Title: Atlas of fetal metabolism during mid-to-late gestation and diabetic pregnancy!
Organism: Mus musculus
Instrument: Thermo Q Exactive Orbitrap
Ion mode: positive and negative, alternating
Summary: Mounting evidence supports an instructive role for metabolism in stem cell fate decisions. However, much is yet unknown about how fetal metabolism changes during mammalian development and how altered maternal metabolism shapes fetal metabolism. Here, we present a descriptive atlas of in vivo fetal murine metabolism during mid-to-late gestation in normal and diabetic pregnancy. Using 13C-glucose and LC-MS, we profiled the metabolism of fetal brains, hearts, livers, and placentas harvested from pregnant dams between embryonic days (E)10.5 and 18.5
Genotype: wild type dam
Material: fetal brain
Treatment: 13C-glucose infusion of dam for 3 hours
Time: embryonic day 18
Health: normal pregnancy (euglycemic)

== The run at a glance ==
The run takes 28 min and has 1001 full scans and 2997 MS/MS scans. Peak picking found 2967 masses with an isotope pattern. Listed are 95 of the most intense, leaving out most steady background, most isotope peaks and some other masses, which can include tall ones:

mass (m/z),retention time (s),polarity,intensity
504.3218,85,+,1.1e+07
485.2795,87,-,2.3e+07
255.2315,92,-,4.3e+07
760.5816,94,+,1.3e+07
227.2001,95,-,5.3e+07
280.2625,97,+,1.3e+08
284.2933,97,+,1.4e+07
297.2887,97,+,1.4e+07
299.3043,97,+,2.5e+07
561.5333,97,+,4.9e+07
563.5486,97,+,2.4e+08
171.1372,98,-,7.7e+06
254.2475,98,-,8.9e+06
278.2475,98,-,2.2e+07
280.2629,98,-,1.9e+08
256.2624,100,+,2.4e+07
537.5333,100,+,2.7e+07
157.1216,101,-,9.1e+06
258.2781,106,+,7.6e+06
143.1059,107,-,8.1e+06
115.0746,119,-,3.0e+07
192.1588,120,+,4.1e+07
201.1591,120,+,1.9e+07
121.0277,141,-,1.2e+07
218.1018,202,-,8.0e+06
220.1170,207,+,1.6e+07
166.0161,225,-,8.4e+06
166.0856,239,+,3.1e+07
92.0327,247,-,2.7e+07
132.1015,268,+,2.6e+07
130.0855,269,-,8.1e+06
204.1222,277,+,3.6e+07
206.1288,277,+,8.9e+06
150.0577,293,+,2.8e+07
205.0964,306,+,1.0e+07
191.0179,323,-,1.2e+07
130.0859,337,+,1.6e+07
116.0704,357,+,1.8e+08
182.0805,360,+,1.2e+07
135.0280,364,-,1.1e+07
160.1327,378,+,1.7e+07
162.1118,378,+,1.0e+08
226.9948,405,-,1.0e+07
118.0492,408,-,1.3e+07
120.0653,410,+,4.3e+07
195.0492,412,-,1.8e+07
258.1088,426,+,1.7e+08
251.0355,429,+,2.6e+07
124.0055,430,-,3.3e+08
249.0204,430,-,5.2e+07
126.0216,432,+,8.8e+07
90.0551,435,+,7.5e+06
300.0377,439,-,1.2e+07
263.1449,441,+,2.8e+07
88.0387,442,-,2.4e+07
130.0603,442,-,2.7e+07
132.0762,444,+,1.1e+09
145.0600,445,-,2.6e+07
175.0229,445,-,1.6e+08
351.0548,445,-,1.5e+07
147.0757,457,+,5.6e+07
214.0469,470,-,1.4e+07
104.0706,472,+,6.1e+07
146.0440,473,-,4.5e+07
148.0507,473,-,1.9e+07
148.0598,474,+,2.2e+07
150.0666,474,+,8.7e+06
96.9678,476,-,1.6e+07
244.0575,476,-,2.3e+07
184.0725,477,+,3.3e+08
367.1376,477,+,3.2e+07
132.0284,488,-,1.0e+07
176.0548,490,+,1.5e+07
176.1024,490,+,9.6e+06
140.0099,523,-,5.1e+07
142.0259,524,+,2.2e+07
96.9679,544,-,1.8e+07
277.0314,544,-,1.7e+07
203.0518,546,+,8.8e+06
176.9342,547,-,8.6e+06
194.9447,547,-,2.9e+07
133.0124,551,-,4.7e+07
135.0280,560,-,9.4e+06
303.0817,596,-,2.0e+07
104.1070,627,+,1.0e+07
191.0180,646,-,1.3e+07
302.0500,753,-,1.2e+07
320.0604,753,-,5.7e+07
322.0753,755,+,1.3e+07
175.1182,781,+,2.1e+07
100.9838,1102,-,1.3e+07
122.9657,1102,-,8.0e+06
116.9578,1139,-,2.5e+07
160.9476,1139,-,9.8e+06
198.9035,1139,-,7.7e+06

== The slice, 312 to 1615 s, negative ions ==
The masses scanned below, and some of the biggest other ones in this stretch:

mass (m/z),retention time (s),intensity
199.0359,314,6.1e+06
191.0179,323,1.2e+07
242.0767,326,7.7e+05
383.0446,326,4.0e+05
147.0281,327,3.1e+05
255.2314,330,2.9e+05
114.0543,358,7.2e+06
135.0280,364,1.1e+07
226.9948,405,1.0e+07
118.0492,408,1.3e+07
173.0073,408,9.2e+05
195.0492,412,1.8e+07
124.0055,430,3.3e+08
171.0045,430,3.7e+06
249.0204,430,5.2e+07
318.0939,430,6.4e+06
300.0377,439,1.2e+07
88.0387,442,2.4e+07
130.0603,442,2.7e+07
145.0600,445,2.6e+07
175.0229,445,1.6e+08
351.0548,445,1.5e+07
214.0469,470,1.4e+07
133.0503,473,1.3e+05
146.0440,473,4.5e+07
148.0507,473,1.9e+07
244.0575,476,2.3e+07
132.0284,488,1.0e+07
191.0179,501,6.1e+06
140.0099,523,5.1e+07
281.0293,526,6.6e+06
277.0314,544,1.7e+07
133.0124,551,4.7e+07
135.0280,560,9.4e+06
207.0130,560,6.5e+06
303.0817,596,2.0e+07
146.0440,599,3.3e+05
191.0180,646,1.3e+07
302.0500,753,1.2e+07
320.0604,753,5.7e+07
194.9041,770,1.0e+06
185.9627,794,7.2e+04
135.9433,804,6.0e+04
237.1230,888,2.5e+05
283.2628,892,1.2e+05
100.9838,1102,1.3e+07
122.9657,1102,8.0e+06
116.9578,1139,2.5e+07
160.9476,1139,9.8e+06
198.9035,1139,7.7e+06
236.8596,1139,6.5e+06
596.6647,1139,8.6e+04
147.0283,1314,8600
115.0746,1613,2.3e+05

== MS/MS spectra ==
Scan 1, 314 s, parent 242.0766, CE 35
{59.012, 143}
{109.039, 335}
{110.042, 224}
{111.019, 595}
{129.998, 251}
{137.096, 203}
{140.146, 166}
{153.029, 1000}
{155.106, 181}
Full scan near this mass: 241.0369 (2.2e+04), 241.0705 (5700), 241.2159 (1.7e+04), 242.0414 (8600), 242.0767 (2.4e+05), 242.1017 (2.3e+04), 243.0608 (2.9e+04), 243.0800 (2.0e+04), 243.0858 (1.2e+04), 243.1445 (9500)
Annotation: Ion C9H12N3O5-, likely [M-H]- of C9H13N3O5; structure open. Some main peaks are unassigned, so the spectrum may be mixed.

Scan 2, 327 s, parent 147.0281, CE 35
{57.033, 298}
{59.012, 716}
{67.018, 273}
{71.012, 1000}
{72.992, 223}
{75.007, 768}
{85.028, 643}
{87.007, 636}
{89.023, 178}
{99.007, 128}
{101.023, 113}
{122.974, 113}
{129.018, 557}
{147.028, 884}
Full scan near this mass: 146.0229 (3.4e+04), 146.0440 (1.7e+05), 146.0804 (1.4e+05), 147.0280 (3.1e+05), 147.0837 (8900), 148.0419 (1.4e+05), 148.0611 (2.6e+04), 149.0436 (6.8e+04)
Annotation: Neutral losses: H2O to 129.018, CH2O2 to 101.023, C2H4O2 to 87.007.

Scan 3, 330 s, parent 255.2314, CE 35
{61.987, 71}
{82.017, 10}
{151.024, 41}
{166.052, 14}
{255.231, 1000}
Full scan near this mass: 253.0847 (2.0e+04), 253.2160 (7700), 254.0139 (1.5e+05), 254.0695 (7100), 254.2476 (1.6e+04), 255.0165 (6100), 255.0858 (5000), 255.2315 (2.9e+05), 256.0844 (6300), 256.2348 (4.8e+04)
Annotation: Ion formula probably C16H31O2-.

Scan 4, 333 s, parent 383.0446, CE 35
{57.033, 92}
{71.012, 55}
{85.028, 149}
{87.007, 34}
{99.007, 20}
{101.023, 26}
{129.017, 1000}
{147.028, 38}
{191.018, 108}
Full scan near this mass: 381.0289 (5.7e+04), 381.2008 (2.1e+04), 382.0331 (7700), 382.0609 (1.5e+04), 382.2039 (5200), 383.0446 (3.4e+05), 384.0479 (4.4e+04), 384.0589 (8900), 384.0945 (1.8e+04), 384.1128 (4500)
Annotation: Composition C12H15O14-; not identified further. This ion alone may not settle the call. Some main peaks are unassigned, so the spectrum may be mixed.

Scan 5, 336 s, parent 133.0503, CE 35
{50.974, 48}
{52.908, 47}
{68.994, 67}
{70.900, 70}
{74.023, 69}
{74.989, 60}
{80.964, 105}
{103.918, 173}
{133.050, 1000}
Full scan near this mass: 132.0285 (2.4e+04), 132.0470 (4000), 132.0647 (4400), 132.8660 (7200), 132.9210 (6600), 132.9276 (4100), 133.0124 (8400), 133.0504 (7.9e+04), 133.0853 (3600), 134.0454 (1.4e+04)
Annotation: Ion formula probably C5H9O4-.

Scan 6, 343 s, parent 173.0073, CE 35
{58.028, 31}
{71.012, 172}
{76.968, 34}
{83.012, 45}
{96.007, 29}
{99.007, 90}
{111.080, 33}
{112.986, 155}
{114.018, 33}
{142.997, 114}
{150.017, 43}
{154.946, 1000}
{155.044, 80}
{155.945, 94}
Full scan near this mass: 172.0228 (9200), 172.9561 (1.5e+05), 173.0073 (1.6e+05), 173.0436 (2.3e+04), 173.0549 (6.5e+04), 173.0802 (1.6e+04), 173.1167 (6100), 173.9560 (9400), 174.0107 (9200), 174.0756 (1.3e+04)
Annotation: Composition C6H5O6-; not identified further. This scan alone may not settle the call. Some main peaks are unassigned, so the spectrum may be mixed. The spectrum may be mixed.

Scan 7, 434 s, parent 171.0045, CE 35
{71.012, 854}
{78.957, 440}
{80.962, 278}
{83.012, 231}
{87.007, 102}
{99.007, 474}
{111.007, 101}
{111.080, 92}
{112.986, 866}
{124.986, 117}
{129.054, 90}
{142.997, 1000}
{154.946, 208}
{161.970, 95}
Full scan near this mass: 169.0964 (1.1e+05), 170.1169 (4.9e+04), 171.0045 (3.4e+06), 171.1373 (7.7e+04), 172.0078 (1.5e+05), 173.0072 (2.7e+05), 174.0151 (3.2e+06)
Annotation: Composition C3H8O6P-; not identified further. This scan alone may not settle the call. Some main peaks are unassigned, so the spectrum may be mixed.

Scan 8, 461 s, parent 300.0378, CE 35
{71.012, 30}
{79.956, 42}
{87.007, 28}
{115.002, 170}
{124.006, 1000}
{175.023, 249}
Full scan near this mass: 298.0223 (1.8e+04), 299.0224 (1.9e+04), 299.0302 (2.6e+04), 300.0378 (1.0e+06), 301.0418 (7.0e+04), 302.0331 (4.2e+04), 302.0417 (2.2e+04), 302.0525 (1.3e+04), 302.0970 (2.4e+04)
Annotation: Neutral losses: C6H8O6 to 124.006. Tentative formulas, best first: C11H11ClN3O5- 0.20.

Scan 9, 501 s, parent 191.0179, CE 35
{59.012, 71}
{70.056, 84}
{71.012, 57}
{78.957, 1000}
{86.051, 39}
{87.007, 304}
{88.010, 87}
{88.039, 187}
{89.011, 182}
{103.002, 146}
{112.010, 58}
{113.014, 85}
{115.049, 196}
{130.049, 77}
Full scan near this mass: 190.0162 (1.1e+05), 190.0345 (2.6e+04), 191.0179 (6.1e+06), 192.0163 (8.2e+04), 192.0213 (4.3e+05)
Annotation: Composition C6H7O7-; not identified further. This scan alone may not settle the call. Some main peaks are unassigned, so the spectrum may be mixed.

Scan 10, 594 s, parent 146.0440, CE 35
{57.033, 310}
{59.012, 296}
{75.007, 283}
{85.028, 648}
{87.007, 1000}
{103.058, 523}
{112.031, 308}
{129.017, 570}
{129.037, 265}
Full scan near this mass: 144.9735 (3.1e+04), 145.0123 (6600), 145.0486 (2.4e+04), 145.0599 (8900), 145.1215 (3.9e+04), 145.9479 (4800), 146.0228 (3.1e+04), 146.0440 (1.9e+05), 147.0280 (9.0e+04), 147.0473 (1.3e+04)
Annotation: Ion formula probably C5H8NO4-. Some main peaks are unassigned, so the spectrum may be mixed.

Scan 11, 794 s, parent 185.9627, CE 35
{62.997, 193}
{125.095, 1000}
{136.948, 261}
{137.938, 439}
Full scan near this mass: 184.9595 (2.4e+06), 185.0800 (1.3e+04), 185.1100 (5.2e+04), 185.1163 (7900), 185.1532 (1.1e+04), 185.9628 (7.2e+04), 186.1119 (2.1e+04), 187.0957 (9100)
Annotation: Reads as inorganic or metal-containing ion. This scan alone may not settle the call.

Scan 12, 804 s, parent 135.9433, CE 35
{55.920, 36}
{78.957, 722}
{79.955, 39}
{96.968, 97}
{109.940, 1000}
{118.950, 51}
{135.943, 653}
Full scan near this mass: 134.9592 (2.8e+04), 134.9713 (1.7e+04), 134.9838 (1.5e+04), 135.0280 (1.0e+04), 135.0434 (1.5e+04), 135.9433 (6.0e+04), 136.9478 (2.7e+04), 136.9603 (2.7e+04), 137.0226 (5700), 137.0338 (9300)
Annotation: Reads as inorganic or metal-containing ion.

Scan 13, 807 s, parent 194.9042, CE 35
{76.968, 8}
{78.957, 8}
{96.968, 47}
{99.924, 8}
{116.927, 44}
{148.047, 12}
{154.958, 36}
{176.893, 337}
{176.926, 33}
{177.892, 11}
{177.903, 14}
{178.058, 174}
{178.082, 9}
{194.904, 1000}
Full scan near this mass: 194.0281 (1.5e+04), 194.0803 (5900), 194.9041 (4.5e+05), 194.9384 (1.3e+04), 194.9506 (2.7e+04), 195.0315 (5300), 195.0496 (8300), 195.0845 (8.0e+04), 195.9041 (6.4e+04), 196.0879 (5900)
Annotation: Reads as inorganic or metal-containing ion.

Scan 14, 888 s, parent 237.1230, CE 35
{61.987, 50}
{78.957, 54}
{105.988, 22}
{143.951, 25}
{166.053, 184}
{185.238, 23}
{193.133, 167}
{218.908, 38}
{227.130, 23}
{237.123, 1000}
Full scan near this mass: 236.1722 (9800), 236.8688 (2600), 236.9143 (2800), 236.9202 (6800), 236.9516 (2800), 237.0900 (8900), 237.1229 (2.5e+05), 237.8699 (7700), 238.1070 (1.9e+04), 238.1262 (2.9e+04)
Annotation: Neutral losses: CO2 to 193.133. Tentative formulas, best first: C12H17N2O3- 0.68.

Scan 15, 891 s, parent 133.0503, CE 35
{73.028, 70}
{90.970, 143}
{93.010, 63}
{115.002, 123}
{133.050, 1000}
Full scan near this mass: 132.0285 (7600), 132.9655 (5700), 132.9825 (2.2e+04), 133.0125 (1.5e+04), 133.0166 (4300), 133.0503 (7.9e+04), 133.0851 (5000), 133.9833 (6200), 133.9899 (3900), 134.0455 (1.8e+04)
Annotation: Ion formula probably C5H9O4-. This scan alone may not settle the call.

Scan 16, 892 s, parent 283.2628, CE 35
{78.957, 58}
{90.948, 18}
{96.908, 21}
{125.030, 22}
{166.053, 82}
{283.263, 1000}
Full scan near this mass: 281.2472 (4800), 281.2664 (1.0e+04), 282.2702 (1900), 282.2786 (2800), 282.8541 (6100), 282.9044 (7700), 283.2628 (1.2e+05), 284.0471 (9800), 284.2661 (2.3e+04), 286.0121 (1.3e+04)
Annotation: Composition C18H35O2-; not identified further.

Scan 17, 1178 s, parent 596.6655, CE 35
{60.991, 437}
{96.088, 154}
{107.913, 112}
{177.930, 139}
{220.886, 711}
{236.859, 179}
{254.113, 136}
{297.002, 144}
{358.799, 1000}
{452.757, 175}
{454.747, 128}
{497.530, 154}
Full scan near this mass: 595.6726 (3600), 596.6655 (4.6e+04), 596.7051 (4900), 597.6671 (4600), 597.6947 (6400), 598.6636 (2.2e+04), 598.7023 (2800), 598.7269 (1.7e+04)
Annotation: Reads as inorganic or metal-containing ion.

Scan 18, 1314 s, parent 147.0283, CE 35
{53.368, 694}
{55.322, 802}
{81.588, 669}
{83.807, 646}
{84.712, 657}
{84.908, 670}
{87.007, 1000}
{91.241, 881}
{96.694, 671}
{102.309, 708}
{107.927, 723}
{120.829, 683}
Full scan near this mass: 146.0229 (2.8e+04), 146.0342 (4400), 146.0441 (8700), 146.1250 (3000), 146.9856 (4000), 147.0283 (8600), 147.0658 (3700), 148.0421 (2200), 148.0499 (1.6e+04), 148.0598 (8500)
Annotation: Ion formula probably C5H7O5-. Some main peaks are unassigned, so the spectrum may be mixed.

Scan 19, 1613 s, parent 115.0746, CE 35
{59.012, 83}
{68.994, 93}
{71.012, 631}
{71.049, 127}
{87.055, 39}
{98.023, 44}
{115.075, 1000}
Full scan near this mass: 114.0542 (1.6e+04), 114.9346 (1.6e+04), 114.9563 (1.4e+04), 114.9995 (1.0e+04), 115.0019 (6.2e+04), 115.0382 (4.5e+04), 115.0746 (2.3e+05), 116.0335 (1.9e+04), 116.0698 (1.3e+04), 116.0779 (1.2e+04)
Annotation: Neutral losses: C4H8 to 59.012. Small ions: 87.055 C3H7N2O-.

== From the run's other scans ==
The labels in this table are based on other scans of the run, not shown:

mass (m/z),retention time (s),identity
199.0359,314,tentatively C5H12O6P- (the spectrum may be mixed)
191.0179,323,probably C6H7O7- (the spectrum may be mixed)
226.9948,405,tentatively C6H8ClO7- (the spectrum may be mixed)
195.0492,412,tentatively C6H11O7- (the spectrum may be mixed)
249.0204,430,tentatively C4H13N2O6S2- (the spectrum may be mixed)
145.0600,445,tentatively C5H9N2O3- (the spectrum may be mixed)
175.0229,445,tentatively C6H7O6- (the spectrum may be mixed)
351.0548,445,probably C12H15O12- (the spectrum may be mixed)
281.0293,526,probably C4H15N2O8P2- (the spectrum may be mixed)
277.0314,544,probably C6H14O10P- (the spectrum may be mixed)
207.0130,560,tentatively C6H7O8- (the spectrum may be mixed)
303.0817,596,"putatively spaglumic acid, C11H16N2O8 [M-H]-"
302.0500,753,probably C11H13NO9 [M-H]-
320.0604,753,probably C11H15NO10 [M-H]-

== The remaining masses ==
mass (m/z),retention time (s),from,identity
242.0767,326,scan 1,probably C9H13N3O5 [M-H]- (the spectrum may be mixed)
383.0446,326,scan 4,probably C12H15O14- (the spectrum may be mixed)
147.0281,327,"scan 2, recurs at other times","no label (perhaps background, or a peak's tail)"
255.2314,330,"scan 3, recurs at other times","tentatively C16H31O2- (perhaps background, or a peak's tail)"
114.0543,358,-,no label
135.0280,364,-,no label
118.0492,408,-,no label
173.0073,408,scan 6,probably C6H5O6- (the spectrum may be mixed)
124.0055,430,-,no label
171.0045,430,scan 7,probably C3H8O6P- (the spectrum may be mixed)
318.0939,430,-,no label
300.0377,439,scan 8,no label
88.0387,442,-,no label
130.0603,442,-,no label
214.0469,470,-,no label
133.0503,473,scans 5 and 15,tentatively C5H9O4-
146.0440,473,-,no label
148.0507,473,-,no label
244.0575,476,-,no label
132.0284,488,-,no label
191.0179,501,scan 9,probably C6H7O7- (the spectrum may be mixed)
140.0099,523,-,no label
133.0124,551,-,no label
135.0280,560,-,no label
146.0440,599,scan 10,tentatively C5H8NO4- (the spectrum may be mixed)
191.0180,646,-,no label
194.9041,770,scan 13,probably an inorganic or metal-containing ion
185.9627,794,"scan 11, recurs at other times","probably an inorganic or metal-containing ion (perhaps background, or a peak's tail)"
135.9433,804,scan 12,probably an inorganic or metal-containing ion
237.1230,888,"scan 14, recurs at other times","no label (perhaps background, or a peak's tail)"
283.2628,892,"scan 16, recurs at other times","probably C18H35O2- (perhaps background, or a peak's tail)"
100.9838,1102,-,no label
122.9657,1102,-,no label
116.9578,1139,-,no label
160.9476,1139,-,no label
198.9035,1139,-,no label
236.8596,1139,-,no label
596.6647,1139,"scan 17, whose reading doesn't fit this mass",no label
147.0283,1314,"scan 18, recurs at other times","tentatively C5H7O5- (the spectrum may be mixed) (perhaps background, or a peak's tail)"
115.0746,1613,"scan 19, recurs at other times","no label (perhaps background, or a peak's tail)"